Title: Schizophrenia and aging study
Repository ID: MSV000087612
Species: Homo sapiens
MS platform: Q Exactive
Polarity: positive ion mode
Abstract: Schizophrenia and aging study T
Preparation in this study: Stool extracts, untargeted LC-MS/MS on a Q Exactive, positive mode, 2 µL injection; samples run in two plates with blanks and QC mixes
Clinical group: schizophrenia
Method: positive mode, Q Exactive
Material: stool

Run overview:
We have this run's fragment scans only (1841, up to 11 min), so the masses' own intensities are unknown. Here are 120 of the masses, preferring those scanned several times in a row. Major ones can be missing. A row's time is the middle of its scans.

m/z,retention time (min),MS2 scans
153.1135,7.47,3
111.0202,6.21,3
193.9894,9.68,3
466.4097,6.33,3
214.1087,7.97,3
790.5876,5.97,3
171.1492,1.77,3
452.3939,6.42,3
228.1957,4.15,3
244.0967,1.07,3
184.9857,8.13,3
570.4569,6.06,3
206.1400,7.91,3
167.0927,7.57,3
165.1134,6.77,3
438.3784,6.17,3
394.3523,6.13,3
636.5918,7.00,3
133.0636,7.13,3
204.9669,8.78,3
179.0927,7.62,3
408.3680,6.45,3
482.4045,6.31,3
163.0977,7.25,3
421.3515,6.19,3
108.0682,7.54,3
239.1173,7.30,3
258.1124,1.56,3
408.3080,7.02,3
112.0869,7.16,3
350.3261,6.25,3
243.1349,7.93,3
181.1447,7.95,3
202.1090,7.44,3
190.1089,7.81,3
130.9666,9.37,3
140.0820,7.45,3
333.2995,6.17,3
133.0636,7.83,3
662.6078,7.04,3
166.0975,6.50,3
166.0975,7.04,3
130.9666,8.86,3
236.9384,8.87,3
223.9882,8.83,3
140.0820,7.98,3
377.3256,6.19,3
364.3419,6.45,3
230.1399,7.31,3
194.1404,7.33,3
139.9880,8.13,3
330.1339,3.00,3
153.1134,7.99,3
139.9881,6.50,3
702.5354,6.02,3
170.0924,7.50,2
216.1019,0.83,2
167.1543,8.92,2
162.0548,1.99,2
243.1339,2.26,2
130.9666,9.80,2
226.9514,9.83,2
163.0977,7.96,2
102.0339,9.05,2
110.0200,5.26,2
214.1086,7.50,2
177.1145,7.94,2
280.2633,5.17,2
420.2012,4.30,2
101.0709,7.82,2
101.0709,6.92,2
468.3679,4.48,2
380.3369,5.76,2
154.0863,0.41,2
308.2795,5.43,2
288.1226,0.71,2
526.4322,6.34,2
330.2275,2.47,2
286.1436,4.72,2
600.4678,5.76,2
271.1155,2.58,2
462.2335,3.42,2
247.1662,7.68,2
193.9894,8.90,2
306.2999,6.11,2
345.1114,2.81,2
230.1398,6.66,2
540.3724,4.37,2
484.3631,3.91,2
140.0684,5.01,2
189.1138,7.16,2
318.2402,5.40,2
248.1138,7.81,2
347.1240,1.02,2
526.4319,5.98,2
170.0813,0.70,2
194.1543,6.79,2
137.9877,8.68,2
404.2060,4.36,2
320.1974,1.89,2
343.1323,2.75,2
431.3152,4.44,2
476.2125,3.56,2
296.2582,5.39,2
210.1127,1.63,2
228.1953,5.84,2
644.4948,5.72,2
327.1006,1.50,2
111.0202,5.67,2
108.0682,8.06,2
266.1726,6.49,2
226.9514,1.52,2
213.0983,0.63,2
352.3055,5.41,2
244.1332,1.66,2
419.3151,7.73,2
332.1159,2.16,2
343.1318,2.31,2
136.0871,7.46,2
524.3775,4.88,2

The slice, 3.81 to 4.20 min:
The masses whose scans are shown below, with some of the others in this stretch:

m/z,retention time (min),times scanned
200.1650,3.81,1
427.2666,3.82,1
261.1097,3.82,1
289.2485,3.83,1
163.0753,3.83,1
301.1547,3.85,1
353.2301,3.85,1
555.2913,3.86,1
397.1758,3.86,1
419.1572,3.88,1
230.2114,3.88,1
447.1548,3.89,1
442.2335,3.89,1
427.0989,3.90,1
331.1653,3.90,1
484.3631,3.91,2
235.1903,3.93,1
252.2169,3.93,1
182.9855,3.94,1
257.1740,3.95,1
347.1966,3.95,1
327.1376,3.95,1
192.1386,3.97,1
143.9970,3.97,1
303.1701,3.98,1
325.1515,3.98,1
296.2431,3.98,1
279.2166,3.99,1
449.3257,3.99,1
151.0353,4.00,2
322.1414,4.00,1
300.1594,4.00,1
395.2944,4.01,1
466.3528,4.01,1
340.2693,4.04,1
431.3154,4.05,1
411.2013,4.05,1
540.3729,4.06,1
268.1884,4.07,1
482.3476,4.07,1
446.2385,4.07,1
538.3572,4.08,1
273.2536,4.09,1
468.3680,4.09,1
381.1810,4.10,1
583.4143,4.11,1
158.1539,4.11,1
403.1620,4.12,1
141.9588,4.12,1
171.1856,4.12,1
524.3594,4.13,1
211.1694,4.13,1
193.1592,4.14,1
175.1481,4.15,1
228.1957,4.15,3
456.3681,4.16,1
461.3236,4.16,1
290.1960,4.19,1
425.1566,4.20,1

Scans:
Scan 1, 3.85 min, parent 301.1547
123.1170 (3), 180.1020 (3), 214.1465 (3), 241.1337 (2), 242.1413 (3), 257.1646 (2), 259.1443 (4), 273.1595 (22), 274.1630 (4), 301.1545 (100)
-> The ion is C17H21N2O3+.
Peak assignments: 123.1170 = C9H15+ (C8H6N2O3 lost); 180.1020 = C10H14NO2+ (C7H7NO lost); 214.1465 = C14H18N2+•; 241.1337 = C15H17N2O+ (C2H4O2 lost); 242.1413 = C15H18N2O+•; 257.1646 = C16H21N2O+ (CO2 lost); 259.1443 = C15H19N2O2+ (C2H2O lost); 273.1595 = C16H21N2O2+ (CO lost); 301.1545 = C17H21N2O3+ precursor

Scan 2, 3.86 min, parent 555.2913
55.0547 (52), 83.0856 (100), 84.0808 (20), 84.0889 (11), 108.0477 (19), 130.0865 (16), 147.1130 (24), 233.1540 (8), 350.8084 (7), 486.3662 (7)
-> Small ions: 147.1130 C6H15N2O2+, 130.0865 C6H12NO2+, 84.0808 C5H10N+, 83.0856 C6H11+, 55.0547 C4H7+. Commonly read as 84.0808 (lysine or pipecolate immonium), though other structures fit.

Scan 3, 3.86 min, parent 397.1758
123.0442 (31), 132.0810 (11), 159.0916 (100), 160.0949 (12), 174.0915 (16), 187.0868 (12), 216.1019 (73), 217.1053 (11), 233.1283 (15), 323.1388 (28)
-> Ion formula probably C22H25N2O5+. This scan alone may not settle the call.
Peak assignments: 123.0442 = C7H7O2+; 132.0810 = C9H10N+; 159.0916 = C10H11N2+; 174.0915 = C11H12NO+; 187.0868 = C11H11N2O+; 216.1019 = C13H14NO2+ (C9H11NO3 lost); 233.1283 = C13H17N2O2+ (C9H8O3 lost); 323.1388 = C19H19N2O3+ (C3H6O2 lost)

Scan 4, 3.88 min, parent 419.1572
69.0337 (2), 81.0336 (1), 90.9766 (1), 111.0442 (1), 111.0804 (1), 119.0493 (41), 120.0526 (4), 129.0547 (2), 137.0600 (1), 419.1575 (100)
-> Ion formula probably C22H24N2NaO5+. This ion alone may not settle the call.
Peak assignments: 69.0337 = C4H5O+; 119.0493 = C8H7O+; 129.0547 = C6H9O3+; 419.1575 = C22H24N2NaO5+ precursor

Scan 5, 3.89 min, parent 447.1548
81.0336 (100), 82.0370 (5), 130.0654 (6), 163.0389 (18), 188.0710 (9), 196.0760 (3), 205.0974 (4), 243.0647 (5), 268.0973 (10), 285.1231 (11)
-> C25H23N2O6+; most likely C25H22N2O6 as [M+H]+. No structure assigned. Class: Carboxylic acids and derivatives.
Peak assignments: 81.0336 = C5H5O+; 130.0654 = C9H8N+; 163.0389 = C9H7O3+; 188.0710 = C11H10NO2+; 205.0974 = C11H13N2O2+; 243.0647 = C14H11O4+; 268.0973 = C16H14NO3+ (C9H9NO3 lost); 285.1231 = C16H17N2O3+ (C9H6O3 lost)
Ranked candidates for C25H22N2O6 [M+H]+: O=C(O)C(Cc1c[nH]c2ccccc12)N(Cc1ccco1)C(=O)C=Cc1ccc(O)c(O)c1 (in silico), p=0.22; not listed, p=0.78

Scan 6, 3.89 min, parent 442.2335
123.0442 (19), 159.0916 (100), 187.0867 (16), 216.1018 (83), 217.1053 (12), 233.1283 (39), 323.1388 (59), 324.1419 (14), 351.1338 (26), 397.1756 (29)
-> C24H32N3O5+; most likely C24H28N2O5 as [M+NH4]+. No structure assigned. Class: Carboxylic acids and derivatives.
Peak assignments: 123.0442 = C7H7O2+; 159.0916 = C10H11N2+; 187.0867 = C11H11N2O+; 216.1018 = C13H14NO2+; 233.1283 = C13H17N2O2+; 323.1388 = C19H19N2O3+ (C5H13NO2 lost); 397.1756 = C22H25N2O5+ (C2H7N lost)

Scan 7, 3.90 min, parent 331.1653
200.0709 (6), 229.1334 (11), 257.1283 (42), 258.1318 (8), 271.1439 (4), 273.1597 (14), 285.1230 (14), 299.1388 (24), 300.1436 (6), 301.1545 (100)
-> C18H23N2O4+; most likely C18H22N2O4 as [M+H]+. No structure assigned.
Peak assignments: 200.0709 = C12H10NO2+ (C6H13NO2 lost); 229.1334 = C14H17N2O+ (C4H6O3 lost); 257.1283 = C15H17N2O2+ (C3H6O2 lost); 271.1439 = C16H19N2O2+ (C2H4O2 lost); 273.1597 = C16H21N2O2+ (C2H2O2 lost); 285.1230 = C16H17N2O3+ (C2H6O lost); 299.1388 = C17H19N2O3+ (CH4O lost); 301.1545 = C17H21N2O3+ (CH2O lost)
Ranked candidates for C18H22N2O4 [M+H]+: Quinocarcin, COc1cccc2c1C1COC3C4CC(C(=O)O)C(C(C2)N13)N4C, p=0.13; not listed, p=0.87

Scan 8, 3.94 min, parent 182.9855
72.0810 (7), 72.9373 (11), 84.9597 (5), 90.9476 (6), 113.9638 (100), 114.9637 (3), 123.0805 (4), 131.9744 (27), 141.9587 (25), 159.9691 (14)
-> Likely inorganic or metal-containing ion.

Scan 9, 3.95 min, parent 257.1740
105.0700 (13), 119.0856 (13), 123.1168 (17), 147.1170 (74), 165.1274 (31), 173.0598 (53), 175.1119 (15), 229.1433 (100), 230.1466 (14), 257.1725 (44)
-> C14H25O4+; most likely C14H24O4 as [M+H]+. No structure assigned.
Peak assignments: 105.0700 = C8H9+; 119.0856 = C9H11+; 123.1168 = C9H15+ (C5H10O4 lost); 147.1170 = C11H15+; 165.1274 = C11H17O+ (C3H8O3 lost); 175.1119 = C12H15O+; 229.1433 = C12H21O4+ (C2H4 lost); 257.1725 = C14H25O4+ precursor

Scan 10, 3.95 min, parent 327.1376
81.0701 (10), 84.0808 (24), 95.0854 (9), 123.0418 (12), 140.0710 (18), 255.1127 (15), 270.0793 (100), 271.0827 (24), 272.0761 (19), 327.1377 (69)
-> [M+H]+ of C18H19ClN4; a weak lead is Clozapine, CN1CCN(C2=Nc3cc(Cl)ccc3Nc3ccccc32)CC1 or something close to it.
Peak assignments: 81.0701 = C6H9+; 84.0808 = C5H10N+; 95.0854 = C7H11+; 270.0793 = C15H13ClN3+ (C3H7N lost); 327.1377 = C18H20ClN4+ precursor
Ranked candidates for C18H19ClN4 [M+H]+: Clozapine, CN1CCN(C2=Nc3cc(Cl)ccc3Nc3ccccc32)CC1, p=0.39; not listed, p=0.61

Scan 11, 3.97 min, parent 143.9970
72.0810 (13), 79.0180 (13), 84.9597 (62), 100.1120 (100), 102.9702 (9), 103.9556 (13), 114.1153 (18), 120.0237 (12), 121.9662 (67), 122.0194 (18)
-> Small ions: 79.0180 C5H3O+.

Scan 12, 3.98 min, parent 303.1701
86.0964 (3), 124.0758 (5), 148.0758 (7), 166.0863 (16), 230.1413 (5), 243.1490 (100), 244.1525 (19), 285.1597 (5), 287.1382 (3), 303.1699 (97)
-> [M+H]+ of C17H22N2O3; a weak lead is CCC1=C(C)C(=O)NC1=Cc1[nH]c(C)c(CCC(=O)O)c1C or something close to it. Class: Tetrapyrroles and derivatives.
Peak assignments: 124.0758 = C7H10NO+ (C10H13NO2 lost); 148.0758 = C9H10NO+ (C8H13NO2 lost); 166.0863 = C9H12NO2+ (C8H11NO lost); 243.1490 = C15H19N2O+ (C2H4O2 lost); 285.1597 = C17H21N2O2+ (H2O lost); 303.1699 = C17H23N2O3+ precursor
Ranked candidates for C17H22N2O3 [M+H]+: CCC1=C(C)C(=O)NC1=Cc1[nH]c(C)c(CCC(=O)O)c1C, p=0.29; CCC1=C(CC)C(=Cc2[nH]cc(CCC(=O)O)c2C)NC1=O, p=0.05; CCC1=C(C)C(=O)NC1=Cc1cc(C)c(CCCC(=O)O)[nH]1, p=0.04; not listed, p=0.62

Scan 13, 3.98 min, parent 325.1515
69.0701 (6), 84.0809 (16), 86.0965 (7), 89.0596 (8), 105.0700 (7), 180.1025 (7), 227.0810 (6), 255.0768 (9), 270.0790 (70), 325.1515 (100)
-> Appears at about the same time as scan 12, and the two masses fit one molecule, C17H22N2O3, as [M+H]+ there and [M+Na]+ here. The ion is then C17H22N2NaO3+.

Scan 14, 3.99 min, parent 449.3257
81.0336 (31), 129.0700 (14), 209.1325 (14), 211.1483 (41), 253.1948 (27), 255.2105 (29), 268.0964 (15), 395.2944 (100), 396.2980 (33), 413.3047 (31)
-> The ion is C27H45O5+. Class: Steroids and steroid derivatives.
Peak assignments: 81.0336 = C5H5O+; 129.0700 = C10H9+; 209.1325 = C16H17+; 211.1483 = C16H19+; 255.2105 = C19H27+ (C8H18O5 lost); 395.2944 = C27H39O2+ (3 H2O lost); 413.3047 = C27H41O3+ (2 H2O lost)
Ranked candidates for C27H44O5 [M+H]+: CC(=CCCC(C)C1CCC2C3C(O)CC4CC(O)CCC4(C)C3CC(O)C12C)C(=O)O, p=0.16; CC1CCC(C(C)C2CCC3C4C(O)CC5CC(O)CCC5(C)C4CC(O)C23C)OC1=O, p=0.04; not listed, p=0.80

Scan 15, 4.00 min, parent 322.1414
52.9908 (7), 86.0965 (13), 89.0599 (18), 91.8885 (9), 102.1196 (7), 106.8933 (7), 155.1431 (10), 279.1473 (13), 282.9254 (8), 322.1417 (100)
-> The ion is C18H21NNaO3+. This ion alone may not settle the call.

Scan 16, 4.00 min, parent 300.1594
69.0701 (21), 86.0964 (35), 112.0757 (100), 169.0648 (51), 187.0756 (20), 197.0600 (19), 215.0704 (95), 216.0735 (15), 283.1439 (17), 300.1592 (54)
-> Tentatively O=C(C=CC=CC=Cc1ccc(O)c(O)c1)N1CCCCC1 (C18H21NO3, [M+H]+).
Peak assignments: 69.0701 = C5H9+; 86.0964 = C5H12N+; 112.0757 = C6H10NO+ (C12H12O2 lost); 169.0648 = C12H9O+ (C6H13NO2 lost); 187.0756 = C12H11O2+ (C6H11NO lost); 197.0600 = C13H9O2+ (C5H13NO lost); 215.0704 = C13H11O3+ (C5H11N lost); 300.1592 = C18H22NO3+ precursor
Ranked candidates for C18H21NO3 [M+H]+: O=C(C=CC=CC=Cc1ccc(O)c(O)c1)N1CCCCC1, p=0.56; not listed, p=0.44

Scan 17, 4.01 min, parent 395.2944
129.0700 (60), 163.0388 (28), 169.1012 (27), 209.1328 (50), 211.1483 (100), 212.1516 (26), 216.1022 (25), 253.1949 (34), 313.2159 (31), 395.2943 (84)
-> The ion is C27H39O2+. Class: Steroids and steroid derivatives. May be an in-source fragment.
Peak assignments: 129.0700 = C10H9+; 169.1012 = C13H13+; 209.1328 = C16H17+ (C11H22O2 lost); 211.1483 = C16H19+ (C11H20O2 lost); 253.1949 = C19H25+ (C8H14O2 lost); 313.2159 = C21H29O2+ (C6H10 lost); 395.2943 = C27H39O2+ precursor

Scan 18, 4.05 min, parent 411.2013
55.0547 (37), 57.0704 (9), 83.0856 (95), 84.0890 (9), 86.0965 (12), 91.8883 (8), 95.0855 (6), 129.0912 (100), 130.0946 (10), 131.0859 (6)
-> Small ions: 131.0859 C10H11+, 129.0912 C7H13O2+, 95.0855 C7H11+, 86.0965 C5H12N+, 83.0856 C6H11+, 57.0704 C4H9+, 55.0547 C4H7+.

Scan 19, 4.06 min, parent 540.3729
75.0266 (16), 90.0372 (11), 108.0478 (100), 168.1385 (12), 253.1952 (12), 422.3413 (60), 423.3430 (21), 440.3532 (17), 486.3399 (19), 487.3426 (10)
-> Small ions: 168.1385 C10H18NO+. Formula candidates: C30H54NO5S+ 0.18.

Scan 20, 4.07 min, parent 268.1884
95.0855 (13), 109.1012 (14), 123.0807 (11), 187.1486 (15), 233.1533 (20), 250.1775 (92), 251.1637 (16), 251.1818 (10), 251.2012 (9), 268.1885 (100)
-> Neutral losses: H2O to 250.1775.

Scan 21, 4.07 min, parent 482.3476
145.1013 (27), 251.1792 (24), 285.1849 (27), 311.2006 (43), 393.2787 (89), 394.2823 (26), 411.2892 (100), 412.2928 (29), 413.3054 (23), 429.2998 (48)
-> C27H48NO6+; most likely C27H44O6 as [M+NH4]+. No structure assigned. Class: Steroids and steroid derivatives.
Peak assignments: 145.1013 = C11H13+; 251.1792 = C19H23+; 393.2787 = C27H37O2+; 411.2892 = C27H39O3+; 429.2998 = C27H41O4+ (2 H2O + NH3 lost)

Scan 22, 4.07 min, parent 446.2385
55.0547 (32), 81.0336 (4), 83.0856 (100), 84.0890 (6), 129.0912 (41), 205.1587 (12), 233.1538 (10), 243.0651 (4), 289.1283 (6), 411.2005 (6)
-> C21H36NO9+; most likely C21H32O9 as [M+NH4]+. No structure assigned.
Peak assignments: 55.0547 = C4H7+; 83.0856 = C6H11+; 129.0912 = C7H13O2+; 205.1587 = C14H21O+; 233.1538 = C15H21O2+; 243.0651 = C14H11O4+; 289.1283 = C13H21O7+ (C8H15NO2 lost); 411.2005 = C21H31O8+ (H2O + NH3 lost)

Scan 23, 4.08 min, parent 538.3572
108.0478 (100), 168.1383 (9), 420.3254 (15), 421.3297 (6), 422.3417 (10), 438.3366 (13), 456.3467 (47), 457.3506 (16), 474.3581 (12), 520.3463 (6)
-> Small ions: 168.1383 C10H18NO+. Formula candidates: C30H52NO5S+ 0.30.

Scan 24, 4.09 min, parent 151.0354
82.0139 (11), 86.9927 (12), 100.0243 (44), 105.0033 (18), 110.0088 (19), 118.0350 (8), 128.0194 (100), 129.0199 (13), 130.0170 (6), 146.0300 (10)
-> Probably not a sample metabolite as such: magnesium adduct ion, MgC5H7N2O2+.

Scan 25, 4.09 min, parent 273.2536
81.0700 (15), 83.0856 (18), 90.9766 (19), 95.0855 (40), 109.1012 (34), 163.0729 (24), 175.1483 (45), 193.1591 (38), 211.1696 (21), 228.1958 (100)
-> Neutral losses: C2H7N to 228.1958. Small ions: 109.1012 C8H13+, 95.0855 C7H11+, 83.0856 C6H11+, 81.0700 C6H9+. Formula candidates: C15H33N2O2+ 0.10.

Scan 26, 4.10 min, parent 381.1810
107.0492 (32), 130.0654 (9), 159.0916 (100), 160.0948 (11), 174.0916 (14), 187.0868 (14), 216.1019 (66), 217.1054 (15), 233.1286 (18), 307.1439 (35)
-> C22H25N2O4+; most likely C22H24N2O4 as [M+H]+. No structure assigned. Class: Carboxylic acids and derivatives.
Peak assignments: 107.0492 = C7H7O+; 130.0654 = C9H8N+; 159.0916 = C10H11N2+; 174.0916 = C11H12NO+; 187.0868 = C11H11N2O+ (C11H14O3 lost); 216.1019 = C13H14NO2+ (C9H11NO2 lost); 233.1286 = C13H17N2O2+ (C9H8O2 lost); 307.1439 = C19H19N2O2+ (C3H6O2 lost)
Ranked candidates for C22H24N2O4 [M+H]+: CCOC(=O)C(Cc1c[nH]c2ccccc12)NC(=O)CCc1ccc(O)cc1 (in silico), p=0.24; not listed, p=0.76

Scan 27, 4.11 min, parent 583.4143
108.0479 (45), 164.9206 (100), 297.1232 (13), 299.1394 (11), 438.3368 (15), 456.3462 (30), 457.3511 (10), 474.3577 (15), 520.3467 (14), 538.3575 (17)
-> Neutral losses: C2H7N to 538.3575.

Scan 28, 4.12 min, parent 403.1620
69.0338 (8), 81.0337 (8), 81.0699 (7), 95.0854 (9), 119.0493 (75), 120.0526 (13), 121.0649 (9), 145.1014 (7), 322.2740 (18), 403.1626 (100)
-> Appears at about the same time as scan 26, and together they fit one molecule, C22H24N2O4, as [M+H]+ there and [M+Na]+ here. The ion is then C22H24N2NaO4+.
Peak assignments: 69.0338 = C4H5O+; 81.0337 = C5H5O+; 81.0699 = C6H9+; 95.0854 = C7H11+; 119.0493 = C8H7O+; 121.0649 = C8H9O+; 145.1014 = C11H13+; 403.1626 = C22H24N2NaO4+ precursor

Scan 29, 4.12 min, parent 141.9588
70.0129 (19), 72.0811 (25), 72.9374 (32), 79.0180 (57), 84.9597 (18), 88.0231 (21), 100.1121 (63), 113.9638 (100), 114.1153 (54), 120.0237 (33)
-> Probably not a sample metabolite as such: iron adduct ion, FeC3H4NO2+. This scan alone may not settle the call.

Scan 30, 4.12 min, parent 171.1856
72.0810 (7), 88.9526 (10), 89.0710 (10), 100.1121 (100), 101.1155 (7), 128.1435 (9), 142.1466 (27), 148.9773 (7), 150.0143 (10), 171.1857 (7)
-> C10H23N2+; most likely C10H22N2 as [M+H]+. No structure assigned.
Peak assignments: 72.0810 = C4H10N+ (C6H13N lost); 100.1121 = C6H14N+ (C4H9N lost); 128.1435 = C8H18N+ (C2H5N lost); 171.1857 = C10H23N2+ precursor
Ranked candidates for C10H22N2 [M+H]+: N,N,N',N'-tetraethylethene-1,2-diamine, CCN(C=CN(CC)CC)CC, p=0.17; not listed, p=0.83

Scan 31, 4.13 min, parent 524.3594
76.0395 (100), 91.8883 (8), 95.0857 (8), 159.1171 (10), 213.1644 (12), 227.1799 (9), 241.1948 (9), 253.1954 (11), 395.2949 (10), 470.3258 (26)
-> Small ions: 159.1171 C12H15+, 95.0857 C7H11+, 76.0395 C2H6NO2+. Formula candidates: C29H50NO7+ 0.10.

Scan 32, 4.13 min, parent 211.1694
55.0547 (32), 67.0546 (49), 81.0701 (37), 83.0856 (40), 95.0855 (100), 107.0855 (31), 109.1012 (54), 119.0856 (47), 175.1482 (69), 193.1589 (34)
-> Likely the lipid FA 13:1;O (C13H24O3, [M+H-H2O]+).
Peak assignments: 55.0547 = C4H7+ (C9H16O2 lost); 67.0546 = C5H7+ (C8H16O2 lost); 81.0701 = C6H9+ (C7H14O2 lost); 83.0856 = C6H11+ (C7H12O2 lost); 95.0855 = C7H11+ (C6H12O2 lost); 107.0855 = C8H11+ (C5H12O2 lost); 109.1012 = C8H13+ (C5H10O2 lost); 175.1482 = C13H19+ (2 H2O lost); 193.1589 = C13H21O+ (H2O lost)

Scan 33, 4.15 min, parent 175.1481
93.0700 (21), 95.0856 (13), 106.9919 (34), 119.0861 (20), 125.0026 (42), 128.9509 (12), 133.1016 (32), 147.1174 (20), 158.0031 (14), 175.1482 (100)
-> The ion is C13H19+. May be an in-source fragment.

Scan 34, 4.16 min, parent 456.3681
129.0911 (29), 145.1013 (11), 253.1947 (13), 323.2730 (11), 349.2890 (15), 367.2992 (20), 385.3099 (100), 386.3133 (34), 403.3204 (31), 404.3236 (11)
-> [M+NH4]+ of C26H46O5; a weak lead is CC(O)C(O)CCC(C)C1CCC2C3C(O)CC4CC(O)CCC4(C)C3CC(O)C12C or something close to it. Class: Steroids and steroid derivatives.
Peak assignments: 129.0911 = C7H13O2+; 145.1013 = C11H13+; 323.2730 = C24H35+; 367.2992 = C26H39O+; 385.3099 = C26H41O2+; 403.3204 = C26H43O3+ (2 H2O + NH3 lost)
Ranked candidates for C26H46O5 [M+NH4]+: CC(O)C(O)CCC(C)C1CCC2C3C(O)CC4CC(O)CCC4(C)C3CC(O)C12C, p=0.22; CC(CCC(O)CCO)C1CCC2C3C(O)CC4CC(O)CCC4(C)C3CC(O)C12C, p=0.13; not listed, p=0.65

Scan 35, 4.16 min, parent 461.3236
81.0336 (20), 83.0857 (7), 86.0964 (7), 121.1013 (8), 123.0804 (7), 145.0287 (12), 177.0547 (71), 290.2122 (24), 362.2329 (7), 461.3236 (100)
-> Elutes with scan 34, and the two masses fit one molecule, C26H46O5, as [M+NH4]+ there and [M+Na]+ here. Without that clue: Small ions: 123.0804 C8H11O+, 121.1013 C9H13+, 86.0964 C5H12N+, 83.0857 C6H11+, 81.0336 C5H5O+.

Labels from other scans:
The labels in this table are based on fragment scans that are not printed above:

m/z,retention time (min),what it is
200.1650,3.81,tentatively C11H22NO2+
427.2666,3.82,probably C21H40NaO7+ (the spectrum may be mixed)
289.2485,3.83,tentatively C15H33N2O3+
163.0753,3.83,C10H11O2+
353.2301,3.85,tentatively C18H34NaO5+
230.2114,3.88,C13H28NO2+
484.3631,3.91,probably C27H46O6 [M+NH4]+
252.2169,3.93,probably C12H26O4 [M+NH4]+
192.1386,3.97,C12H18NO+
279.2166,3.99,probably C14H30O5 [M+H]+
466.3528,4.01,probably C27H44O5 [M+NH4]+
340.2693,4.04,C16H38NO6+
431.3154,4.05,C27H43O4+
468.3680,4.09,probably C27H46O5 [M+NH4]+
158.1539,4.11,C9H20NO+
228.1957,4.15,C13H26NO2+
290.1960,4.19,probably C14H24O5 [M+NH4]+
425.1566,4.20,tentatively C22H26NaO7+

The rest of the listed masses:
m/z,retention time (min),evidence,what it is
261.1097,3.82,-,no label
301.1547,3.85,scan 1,C17H21N2O3+
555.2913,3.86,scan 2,no label
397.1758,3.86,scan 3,tentatively C22H25N2O5+
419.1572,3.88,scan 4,tentatively C22H24N2NaO5+
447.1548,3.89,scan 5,probably C25H22N2O6 [M+H]+
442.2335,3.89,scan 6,probably C24H28N2O5 [M+NH4]+
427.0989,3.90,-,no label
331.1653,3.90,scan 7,probably C18H22N2O4 [M+H]+
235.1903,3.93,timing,probably [M+H]+ of the molecule that gives 252.2169 (C12H26O4)
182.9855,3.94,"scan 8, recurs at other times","probably an inorganic or metal-containing ion (perhaps background, or a peak's tail)"
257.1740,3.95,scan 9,probably C14H24O4 [M+H]+
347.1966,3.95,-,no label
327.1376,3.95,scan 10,"tentatively Clozapine or an isomer, C18H19ClN4 [M+H]+"
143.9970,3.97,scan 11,no label
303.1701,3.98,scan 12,"tentatively CCC1=C(C)C(=O)NC1=Cc1[nH]c(C)c(CCC(=O)O)c1C or an isomer, C17H22N2O3 [M+H]+"
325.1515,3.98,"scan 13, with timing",probably [M+Na]+ of the molecule that gives 303.1701 (tentatively CCC1=C(C)C(=O)NC1=Cc1[nH]c(C)c(CCC(=O)O)c1C or an isomer)
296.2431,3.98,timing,probably [M+NH4]+ of the molecule that gives 279.2166 (C14H30O5)
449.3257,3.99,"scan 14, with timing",probably [M+H]+ of the molecule that gives 466.3528 (C27H44O5)
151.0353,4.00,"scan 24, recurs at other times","probably a magnesium adduct ion (perhaps background, or a peak's tail)"
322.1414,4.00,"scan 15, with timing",probably [M+Na]+ of the molecule that gives 300.1594 (tentatively O=C(C=CC=CC=Cc1ccc(O)c(O)c1)N1CCCCC1)
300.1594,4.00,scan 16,"tentatively O=C(C=CC=CC=Cc1ccc(O)c(O)c1)N1CCCCC1, C18H21NO3 [M+H]+"
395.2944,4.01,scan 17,C27H39O2+
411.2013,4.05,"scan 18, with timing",probably [M+H-H2O]+ of the molecule that gives 446.2385 (C21H32O9)
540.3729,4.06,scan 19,no label
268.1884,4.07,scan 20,no label
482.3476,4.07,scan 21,probably C27H44O6 [M+NH4]+
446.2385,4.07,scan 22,probably C21H32O9 [M+NH4]+
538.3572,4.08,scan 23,no label
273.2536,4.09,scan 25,no label
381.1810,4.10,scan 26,probably C22H24N2O4 [M+H]+
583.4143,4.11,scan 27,no label
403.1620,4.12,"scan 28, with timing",probably [M+Na]+ of the molecule that gives 381.1810 (C22H24N2O4)
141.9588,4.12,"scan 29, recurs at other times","probably an iron adduct ion (perhaps background, or a peak's tail)"
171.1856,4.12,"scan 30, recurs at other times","probably C10H22N2 [M+H]+ (perhaps background, or a peak's tail)"
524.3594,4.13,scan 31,no label
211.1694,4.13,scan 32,"likely FA 13:1;O, C13H24O3 [M+H-H2O]+"
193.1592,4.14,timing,probably [M+H-2H2O]+ of the molecule that gives 211.1694 (likely FA 13:1;O)
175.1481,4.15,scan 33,probably C13H19+
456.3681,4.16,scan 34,"tentatively CC(O)C(O)CCC(C)C1CCC2C3C(O)CC4CC(O)CCC4(C)C3CC(O)C12C or an isomer, C26H46O5 [M+NH4]+"
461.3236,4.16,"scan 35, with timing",probably [M+Na]+ of the molecule that gives 456.3681 (C26H46O5)

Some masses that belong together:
- At 3.93 min, 2 masses probably come from one molecule, C12H26O4: 252.2169 [M+NH4]+ and 235.1903 [M+H]+.
- At 3.98 min, 2 masses probably come from one molecule, tentatively CCC1=C(C)C(=O)NC1=Cc1[nH]c(C)c(CCC(=O)O)c1C or an isomer (C17H22N2O3): 303.1701 [M+H]+ and 325.1515 [M+Na]+.
- At 3.99 min, 2 masses probably come from one molecule, C14H30O5: 279.2166 [M+H]+ and 296.2431 [M+NH4]+.
- At 4.00 min, 2 masses probably come from one molecule, tentatively O=C(C=CC=CC=Cc1ccc(O)c(O)c1)N1CCCCC1 (C18H21NO3): 300.1594 [M+H]+ and 322.1414 [M+Na]+.
- At 4.01 min, 2 masses probably come from one molecule, C27H44O5: 466.3528 [M+NH4]+ and 449.3257 [M+H]+.
- At 4.07 min, 2 masses probably come from one molecule, C21H32O9: 446.2385 [M+NH4]+ and 411.2013 [M+H-H2O]+.
- At 4.10 min, 2 masses probably come from one molecule, C22H24N2O4: 381.1810 [M+H]+ and 403.1620 [M+Na]+.
- At 4.13 min, 2 masses probably come from one molecule, likely FA 13:1;O (C13H24O3): 211.1694 [M+H-H2O]+ and 193.1592 [M+H-2H2O]+.
- At 4.16 min, 2 masses probably come from one molecule, tentatively CC(O)C(O)CCC(C)C1CCC2C3C(O)CC4CC(O)CCC4(C)C3CC(O)C12C or an isomer (C26H46O5): 456.3681 [M+NH4]+ and 461.3236 [M+Na]+.